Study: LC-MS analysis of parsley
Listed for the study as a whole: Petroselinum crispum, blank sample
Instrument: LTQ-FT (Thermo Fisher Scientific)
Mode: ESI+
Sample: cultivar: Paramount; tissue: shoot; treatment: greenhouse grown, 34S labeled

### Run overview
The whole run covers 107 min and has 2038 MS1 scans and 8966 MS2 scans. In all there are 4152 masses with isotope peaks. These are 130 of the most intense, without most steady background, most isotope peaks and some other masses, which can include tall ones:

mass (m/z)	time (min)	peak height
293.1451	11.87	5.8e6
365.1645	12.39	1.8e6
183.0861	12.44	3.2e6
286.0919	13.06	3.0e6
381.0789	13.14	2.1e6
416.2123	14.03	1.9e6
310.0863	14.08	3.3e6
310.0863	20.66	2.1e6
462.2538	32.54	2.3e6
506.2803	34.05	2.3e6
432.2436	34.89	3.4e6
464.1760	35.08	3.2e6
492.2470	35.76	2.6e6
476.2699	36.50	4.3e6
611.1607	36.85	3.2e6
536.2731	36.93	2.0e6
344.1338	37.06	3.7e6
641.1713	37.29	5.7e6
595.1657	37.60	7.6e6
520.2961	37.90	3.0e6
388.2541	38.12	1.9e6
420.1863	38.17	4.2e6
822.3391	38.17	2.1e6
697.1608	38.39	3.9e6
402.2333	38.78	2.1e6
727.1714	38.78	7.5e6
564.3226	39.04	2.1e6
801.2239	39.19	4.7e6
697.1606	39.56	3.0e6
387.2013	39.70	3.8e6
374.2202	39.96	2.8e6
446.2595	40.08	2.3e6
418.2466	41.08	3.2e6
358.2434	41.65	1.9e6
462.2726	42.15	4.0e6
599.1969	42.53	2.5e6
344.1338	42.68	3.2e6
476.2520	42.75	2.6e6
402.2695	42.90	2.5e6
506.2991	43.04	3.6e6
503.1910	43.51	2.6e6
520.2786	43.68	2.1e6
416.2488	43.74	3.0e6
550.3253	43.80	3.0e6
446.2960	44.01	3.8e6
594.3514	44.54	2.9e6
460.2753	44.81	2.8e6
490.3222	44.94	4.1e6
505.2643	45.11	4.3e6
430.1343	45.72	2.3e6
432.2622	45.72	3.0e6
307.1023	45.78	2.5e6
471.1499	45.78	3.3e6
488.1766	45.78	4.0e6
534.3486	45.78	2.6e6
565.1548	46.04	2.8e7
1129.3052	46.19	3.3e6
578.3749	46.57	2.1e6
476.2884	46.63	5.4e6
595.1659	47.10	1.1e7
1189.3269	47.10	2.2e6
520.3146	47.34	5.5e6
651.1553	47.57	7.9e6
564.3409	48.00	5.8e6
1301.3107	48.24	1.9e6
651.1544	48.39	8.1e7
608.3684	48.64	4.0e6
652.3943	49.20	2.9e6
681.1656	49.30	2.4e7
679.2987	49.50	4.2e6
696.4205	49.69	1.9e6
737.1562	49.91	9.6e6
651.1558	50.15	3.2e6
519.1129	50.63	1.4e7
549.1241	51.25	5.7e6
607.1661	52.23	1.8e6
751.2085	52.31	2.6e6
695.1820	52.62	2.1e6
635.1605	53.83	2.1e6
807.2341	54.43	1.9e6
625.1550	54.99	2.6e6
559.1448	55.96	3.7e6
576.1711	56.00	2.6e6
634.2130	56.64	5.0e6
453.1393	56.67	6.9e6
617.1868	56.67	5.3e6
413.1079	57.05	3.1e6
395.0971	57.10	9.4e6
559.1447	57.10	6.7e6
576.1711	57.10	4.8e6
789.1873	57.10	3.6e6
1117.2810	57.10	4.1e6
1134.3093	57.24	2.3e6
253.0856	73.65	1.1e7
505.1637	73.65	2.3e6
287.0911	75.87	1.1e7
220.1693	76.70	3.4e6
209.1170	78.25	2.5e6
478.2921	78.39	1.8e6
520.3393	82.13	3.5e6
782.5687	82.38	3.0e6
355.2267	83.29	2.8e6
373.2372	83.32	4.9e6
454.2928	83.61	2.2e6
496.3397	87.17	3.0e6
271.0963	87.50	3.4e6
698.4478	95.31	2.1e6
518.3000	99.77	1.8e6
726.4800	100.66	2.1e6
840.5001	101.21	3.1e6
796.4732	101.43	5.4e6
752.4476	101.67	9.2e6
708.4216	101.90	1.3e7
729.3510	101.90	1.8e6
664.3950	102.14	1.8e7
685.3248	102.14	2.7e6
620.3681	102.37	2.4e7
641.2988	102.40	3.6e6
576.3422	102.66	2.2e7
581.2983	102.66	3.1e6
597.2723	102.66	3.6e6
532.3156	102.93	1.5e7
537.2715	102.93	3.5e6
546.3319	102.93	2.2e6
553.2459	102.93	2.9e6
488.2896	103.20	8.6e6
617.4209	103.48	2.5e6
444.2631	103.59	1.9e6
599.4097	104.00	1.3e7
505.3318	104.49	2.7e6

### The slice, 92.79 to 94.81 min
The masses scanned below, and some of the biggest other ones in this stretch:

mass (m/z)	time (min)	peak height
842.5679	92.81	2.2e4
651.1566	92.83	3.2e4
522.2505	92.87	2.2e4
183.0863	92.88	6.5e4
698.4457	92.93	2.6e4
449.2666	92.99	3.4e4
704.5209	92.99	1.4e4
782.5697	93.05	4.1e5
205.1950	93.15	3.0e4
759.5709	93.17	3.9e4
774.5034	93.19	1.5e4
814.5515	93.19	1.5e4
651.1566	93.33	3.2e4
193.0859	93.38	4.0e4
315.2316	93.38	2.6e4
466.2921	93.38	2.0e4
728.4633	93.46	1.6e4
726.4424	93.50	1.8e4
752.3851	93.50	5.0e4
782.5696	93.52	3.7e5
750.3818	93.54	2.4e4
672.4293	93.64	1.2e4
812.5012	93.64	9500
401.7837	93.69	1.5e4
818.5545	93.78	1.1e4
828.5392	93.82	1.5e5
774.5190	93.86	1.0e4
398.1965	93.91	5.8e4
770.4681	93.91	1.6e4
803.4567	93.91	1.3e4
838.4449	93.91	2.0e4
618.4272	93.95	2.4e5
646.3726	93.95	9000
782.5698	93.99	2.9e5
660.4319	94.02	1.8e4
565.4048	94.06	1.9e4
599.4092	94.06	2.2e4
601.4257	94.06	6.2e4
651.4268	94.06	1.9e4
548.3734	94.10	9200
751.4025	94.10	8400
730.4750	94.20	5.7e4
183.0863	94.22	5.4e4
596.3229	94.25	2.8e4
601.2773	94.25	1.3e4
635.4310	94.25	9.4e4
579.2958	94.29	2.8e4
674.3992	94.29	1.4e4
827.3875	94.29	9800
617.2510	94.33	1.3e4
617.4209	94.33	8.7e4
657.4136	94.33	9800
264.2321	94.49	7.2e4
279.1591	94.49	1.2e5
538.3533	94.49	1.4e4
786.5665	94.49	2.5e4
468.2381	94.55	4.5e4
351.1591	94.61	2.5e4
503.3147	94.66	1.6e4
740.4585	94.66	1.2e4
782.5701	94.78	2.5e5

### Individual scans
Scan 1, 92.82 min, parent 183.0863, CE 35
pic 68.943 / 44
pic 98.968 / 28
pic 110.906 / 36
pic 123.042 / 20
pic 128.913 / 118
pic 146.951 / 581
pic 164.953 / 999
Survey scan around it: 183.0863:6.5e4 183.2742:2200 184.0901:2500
Best ion formula, uncertain: C6H15O6+. This scan alone may not settle the call. Much of the strong signal is not assigned to this ion.

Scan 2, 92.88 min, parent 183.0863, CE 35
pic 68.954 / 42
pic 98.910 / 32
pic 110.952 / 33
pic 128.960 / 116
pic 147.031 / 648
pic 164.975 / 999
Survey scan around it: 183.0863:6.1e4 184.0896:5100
Best ion formula, uncertain: C6H15O6+. This scan alone may not settle the call. Much of the strong signal is not assigned to this ion.

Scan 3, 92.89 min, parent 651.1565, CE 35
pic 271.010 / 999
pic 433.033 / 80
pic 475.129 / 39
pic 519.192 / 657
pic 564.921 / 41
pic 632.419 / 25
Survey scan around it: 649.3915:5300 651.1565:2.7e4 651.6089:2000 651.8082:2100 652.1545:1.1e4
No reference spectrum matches. Tentative formulas, best first: C21H37N2O17P2+ 0.23.

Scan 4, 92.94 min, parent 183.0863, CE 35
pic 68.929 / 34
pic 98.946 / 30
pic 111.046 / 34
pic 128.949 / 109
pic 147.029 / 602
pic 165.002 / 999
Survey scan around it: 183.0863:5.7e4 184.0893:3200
Best ion formula, uncertain: C6H15O6+. Much of the strong signal is not assigned to this ion.

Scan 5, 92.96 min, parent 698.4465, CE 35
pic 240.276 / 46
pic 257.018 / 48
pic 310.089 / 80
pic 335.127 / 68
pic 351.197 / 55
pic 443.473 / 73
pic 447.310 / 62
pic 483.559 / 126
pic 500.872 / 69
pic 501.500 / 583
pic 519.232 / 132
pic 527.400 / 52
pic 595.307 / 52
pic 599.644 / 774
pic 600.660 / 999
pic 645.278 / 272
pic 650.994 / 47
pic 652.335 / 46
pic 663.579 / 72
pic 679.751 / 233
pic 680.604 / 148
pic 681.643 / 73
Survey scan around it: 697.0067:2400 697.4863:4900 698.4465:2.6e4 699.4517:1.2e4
Best ion formula, uncertain: C37H64NO11+. This scan alone may not settle the call. Much of the strong signal is not assigned to this ion.

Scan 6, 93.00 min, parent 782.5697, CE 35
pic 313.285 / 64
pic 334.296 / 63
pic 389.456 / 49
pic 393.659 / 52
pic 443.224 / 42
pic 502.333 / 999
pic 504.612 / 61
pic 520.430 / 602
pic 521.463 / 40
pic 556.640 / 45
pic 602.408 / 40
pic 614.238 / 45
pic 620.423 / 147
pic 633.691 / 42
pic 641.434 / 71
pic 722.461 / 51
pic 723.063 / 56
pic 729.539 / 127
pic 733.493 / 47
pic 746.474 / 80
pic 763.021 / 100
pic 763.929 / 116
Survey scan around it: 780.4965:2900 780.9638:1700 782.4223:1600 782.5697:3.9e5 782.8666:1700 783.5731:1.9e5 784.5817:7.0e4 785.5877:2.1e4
Best ion formula, uncertain: C44H81NO8P+. This scan alone may not settle the call.

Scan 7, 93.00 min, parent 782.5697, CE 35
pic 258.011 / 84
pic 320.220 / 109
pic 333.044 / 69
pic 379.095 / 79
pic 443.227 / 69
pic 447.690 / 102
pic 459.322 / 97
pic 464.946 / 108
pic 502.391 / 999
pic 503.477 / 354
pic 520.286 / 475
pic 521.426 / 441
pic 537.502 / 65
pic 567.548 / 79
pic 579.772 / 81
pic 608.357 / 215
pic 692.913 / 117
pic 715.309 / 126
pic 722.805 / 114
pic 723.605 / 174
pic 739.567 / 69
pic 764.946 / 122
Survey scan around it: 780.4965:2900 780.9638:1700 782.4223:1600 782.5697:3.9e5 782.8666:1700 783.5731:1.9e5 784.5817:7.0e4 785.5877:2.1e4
Tentatively the lipid PC 36:4 (C44H80NO8P, [M+H]+).

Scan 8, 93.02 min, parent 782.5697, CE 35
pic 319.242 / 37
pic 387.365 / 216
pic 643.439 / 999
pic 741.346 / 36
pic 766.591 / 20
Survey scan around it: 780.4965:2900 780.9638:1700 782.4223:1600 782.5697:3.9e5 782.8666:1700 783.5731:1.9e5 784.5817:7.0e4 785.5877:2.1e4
Best ion formula, uncertain: C44H81NO8P+. This scan alone may not settle the call.

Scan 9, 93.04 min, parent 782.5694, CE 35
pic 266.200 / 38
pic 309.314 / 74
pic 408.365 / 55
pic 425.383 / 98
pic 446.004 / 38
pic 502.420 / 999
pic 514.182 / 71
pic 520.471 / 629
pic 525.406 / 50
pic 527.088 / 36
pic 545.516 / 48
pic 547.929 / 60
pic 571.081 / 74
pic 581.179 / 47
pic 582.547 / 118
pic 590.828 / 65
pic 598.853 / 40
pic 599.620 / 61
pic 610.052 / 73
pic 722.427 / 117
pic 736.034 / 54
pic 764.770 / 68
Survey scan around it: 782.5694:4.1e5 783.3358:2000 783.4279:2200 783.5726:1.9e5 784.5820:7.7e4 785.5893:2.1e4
Best ion formula, uncertain: C44H81NO8P+.

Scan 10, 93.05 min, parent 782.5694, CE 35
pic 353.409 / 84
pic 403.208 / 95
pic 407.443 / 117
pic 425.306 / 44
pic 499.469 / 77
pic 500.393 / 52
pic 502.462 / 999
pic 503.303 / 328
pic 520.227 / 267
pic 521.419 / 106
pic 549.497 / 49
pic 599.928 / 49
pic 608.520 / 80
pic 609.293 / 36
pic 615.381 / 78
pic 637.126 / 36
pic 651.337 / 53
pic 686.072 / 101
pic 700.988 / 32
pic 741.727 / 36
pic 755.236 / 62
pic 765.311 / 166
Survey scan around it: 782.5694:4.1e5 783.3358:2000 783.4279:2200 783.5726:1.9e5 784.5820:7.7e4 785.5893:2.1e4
Tentatively the lipid PC 36:4 (C44H80NO8P, [M+H]+). Estimated probability 0.52.

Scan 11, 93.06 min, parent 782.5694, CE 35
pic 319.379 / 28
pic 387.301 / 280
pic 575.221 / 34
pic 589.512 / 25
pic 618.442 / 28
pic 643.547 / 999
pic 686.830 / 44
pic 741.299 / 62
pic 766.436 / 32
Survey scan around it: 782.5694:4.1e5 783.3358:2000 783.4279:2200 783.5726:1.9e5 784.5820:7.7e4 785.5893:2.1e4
Probably PC 36:4, C44H80NO8P, as [M+H]+. Estimated probability 0.74.

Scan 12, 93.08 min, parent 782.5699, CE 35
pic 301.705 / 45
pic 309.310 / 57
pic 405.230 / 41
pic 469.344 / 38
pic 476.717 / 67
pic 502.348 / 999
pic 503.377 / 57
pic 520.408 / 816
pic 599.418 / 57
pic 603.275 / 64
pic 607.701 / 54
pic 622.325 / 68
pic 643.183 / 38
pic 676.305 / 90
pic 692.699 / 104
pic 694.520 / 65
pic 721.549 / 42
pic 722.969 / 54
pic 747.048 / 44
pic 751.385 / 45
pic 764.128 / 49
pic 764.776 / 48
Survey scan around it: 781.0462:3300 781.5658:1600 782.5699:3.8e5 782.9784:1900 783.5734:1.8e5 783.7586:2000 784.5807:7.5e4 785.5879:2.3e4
Best ion formula, uncertain: C44H81NO8P+. This scan alone may not settle the call.

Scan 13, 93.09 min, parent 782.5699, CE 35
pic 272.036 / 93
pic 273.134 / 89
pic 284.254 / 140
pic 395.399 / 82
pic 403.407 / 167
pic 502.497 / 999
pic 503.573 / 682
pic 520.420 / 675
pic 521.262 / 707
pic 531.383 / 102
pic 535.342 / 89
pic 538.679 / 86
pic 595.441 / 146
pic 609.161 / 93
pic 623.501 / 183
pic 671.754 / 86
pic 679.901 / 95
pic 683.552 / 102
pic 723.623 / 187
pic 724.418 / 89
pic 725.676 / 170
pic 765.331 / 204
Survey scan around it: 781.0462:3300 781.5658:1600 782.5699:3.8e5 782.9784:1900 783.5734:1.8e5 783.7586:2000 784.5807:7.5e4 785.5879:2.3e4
Tentatively the lipid PC 36:4 (C44H80NO8P, [M+H]+).

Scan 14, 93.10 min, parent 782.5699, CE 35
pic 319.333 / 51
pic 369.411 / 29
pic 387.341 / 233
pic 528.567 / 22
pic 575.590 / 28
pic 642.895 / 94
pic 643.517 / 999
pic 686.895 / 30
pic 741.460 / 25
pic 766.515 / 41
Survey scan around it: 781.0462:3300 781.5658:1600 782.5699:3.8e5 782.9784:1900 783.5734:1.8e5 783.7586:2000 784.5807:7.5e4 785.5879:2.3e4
Tentatively the lipid PC 36:4 (C44H80NO8P, [M+H]+). This scan alone may not settle the call. Estimated probability 0.69.

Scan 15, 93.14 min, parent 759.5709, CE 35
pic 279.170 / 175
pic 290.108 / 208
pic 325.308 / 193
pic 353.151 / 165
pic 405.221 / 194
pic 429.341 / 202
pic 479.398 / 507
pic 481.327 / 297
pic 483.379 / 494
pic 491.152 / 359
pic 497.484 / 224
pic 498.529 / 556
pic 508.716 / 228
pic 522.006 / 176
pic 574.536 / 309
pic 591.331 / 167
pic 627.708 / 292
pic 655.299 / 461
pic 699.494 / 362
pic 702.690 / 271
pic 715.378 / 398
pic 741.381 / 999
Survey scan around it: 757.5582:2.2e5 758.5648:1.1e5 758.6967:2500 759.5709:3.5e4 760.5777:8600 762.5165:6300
Best ion formula, uncertain: C42H81NO8P+. The selected precursor is its M+1 isotope peak.

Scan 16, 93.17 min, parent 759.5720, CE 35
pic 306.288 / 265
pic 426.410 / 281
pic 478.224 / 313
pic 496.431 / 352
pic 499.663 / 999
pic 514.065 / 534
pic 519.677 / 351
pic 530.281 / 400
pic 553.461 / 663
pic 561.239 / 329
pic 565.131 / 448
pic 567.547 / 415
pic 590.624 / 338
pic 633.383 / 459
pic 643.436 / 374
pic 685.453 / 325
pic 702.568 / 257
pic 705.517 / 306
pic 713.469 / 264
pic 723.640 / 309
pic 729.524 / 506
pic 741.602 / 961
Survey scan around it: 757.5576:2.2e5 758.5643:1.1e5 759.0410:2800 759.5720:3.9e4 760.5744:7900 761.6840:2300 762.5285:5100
Best ion formula, uncertain: C42H81NO8P+. The selected precursor is its M+1 isotope peak.

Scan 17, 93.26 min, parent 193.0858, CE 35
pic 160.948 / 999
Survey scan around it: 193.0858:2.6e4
Best ion formula, uncertain: C11H13O3+. This scan alone may not settle the call. Much of the strong signal is not assigned to this ion.

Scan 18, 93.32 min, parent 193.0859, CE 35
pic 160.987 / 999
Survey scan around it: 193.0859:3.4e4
Best ion formula, uncertain: C11H13O3+. This scan alone may not settle the call. Much of the strong signal is not assigned to this ion.

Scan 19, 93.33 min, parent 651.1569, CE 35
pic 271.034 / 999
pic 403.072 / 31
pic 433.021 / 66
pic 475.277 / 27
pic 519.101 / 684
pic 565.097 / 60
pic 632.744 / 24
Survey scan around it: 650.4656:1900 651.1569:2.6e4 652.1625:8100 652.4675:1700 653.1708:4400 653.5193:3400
Ion formula C29H31O17+; adduct and structure open. This scan alone may not settle the call. Much of the strong signal is not assigned to this ion.

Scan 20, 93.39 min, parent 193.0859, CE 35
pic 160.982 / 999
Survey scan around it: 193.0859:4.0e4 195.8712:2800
Best ion formula, uncertain: C11H13O3+. This scan alone may not settle the call. Much of the strong signal is not assigned to this ion.

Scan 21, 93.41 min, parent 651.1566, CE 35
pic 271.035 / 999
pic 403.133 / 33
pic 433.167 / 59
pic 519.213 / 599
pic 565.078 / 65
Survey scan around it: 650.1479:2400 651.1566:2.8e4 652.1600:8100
Ion formula C29H31O17+; adduct and structure open. This scan alone may not settle the call. Much of the strong signal is not assigned to this ion.

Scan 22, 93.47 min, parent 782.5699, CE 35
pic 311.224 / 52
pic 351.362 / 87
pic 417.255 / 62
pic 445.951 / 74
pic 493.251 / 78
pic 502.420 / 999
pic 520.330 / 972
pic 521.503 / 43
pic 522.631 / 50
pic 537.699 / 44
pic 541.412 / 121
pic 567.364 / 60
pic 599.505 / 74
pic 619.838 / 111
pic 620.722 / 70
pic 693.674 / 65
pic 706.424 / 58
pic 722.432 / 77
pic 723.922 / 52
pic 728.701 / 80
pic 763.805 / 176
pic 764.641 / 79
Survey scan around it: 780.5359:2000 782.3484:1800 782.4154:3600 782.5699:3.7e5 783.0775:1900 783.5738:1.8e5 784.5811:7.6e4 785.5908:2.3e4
Best ion formula, uncertain: C44H81NO8P+.

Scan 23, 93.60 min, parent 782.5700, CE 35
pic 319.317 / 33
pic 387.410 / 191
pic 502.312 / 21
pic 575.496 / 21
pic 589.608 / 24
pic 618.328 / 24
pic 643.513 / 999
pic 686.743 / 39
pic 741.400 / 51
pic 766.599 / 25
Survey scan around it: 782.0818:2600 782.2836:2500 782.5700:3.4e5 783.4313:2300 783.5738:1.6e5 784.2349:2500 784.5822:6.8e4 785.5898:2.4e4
Best ion formula, uncertain: C44H81NO8P+. This scan alone may not settle the call.

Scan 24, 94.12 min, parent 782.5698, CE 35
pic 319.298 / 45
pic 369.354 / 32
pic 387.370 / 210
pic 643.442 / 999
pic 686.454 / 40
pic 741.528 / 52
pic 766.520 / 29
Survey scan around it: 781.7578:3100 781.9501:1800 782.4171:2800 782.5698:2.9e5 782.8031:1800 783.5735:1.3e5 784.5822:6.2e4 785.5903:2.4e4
Best ion formula, uncertain: C44H81NO8P+. This scan alone may not settle the call. Much of the strong signal is not assigned to this ion.

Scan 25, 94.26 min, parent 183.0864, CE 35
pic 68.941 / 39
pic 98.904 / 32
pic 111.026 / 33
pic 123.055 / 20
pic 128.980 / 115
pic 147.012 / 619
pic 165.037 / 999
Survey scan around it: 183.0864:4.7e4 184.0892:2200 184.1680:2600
Best ion formula, uncertain: C6H15O6+. Much of the strong signal is not assigned to this ion.

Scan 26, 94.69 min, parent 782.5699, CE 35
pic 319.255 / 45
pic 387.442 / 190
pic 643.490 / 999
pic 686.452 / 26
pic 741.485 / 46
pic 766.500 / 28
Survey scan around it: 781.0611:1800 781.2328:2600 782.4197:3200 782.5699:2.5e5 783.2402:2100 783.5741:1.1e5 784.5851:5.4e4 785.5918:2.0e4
Best ion formula, uncertain: C44H81NO8P+.

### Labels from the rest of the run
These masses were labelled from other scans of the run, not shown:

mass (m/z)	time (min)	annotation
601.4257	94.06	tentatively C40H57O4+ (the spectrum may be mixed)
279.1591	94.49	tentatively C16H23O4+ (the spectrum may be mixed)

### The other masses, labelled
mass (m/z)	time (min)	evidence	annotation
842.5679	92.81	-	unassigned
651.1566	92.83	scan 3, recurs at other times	unassigned (perhaps background, or a peak's tail)
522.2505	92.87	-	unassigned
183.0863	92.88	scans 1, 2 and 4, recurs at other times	tentatively C6H15O6+ (the spectrum may be mixed) (perhaps background, or a peak's tail)
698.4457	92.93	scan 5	tentatively C37H64NO11+ (the spectrum may be mixed)
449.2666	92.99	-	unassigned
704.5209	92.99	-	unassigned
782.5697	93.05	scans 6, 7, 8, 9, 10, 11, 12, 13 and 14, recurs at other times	likely PC 36:4, C44H80NO8P [M+H]+ (perhaps background, or a peak's tail)
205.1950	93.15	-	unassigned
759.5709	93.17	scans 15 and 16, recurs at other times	perhaps an isotope peak of C42H81NO8P+ (perhaps background, or a peak's tail)
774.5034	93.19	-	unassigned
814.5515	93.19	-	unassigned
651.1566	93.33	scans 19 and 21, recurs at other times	probably C29H31O17+ (the spectrum may be mixed) (perhaps background, or a peak's tail)
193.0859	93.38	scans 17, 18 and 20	tentatively C11H13O3+ (the spectrum may be mixed)
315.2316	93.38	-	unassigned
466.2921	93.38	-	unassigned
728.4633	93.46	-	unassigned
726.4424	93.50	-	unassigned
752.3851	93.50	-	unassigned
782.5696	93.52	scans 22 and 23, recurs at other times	tentatively C44H81NO8P+ (perhaps background, or a peak's tail)
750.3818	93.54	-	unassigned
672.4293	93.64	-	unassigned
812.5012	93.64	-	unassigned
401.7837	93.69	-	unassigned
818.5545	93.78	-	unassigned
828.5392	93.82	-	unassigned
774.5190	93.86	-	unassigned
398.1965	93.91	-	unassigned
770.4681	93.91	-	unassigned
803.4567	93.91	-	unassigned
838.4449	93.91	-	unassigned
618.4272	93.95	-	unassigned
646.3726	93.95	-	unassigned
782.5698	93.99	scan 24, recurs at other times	tentatively C44H81NO8P+ (the spectrum may be mixed) (perhaps background, or a peak's tail)
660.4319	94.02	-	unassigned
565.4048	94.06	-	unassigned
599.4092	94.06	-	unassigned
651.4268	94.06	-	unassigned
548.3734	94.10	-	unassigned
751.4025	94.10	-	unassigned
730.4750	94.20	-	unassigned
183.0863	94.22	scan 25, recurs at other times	tentatively C6H15O6+ (the spectrum may be mixed) (perhaps background, or a peak's tail)
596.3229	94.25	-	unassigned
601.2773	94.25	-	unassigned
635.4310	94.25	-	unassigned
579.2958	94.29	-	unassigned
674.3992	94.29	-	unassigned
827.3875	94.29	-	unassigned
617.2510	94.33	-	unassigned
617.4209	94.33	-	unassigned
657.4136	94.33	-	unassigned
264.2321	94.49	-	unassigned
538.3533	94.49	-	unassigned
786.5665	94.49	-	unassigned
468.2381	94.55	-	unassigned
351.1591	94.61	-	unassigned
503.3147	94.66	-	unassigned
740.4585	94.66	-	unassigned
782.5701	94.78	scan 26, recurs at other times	tentatively C44H81NO8P+ (perhaps background, or a peak's tail)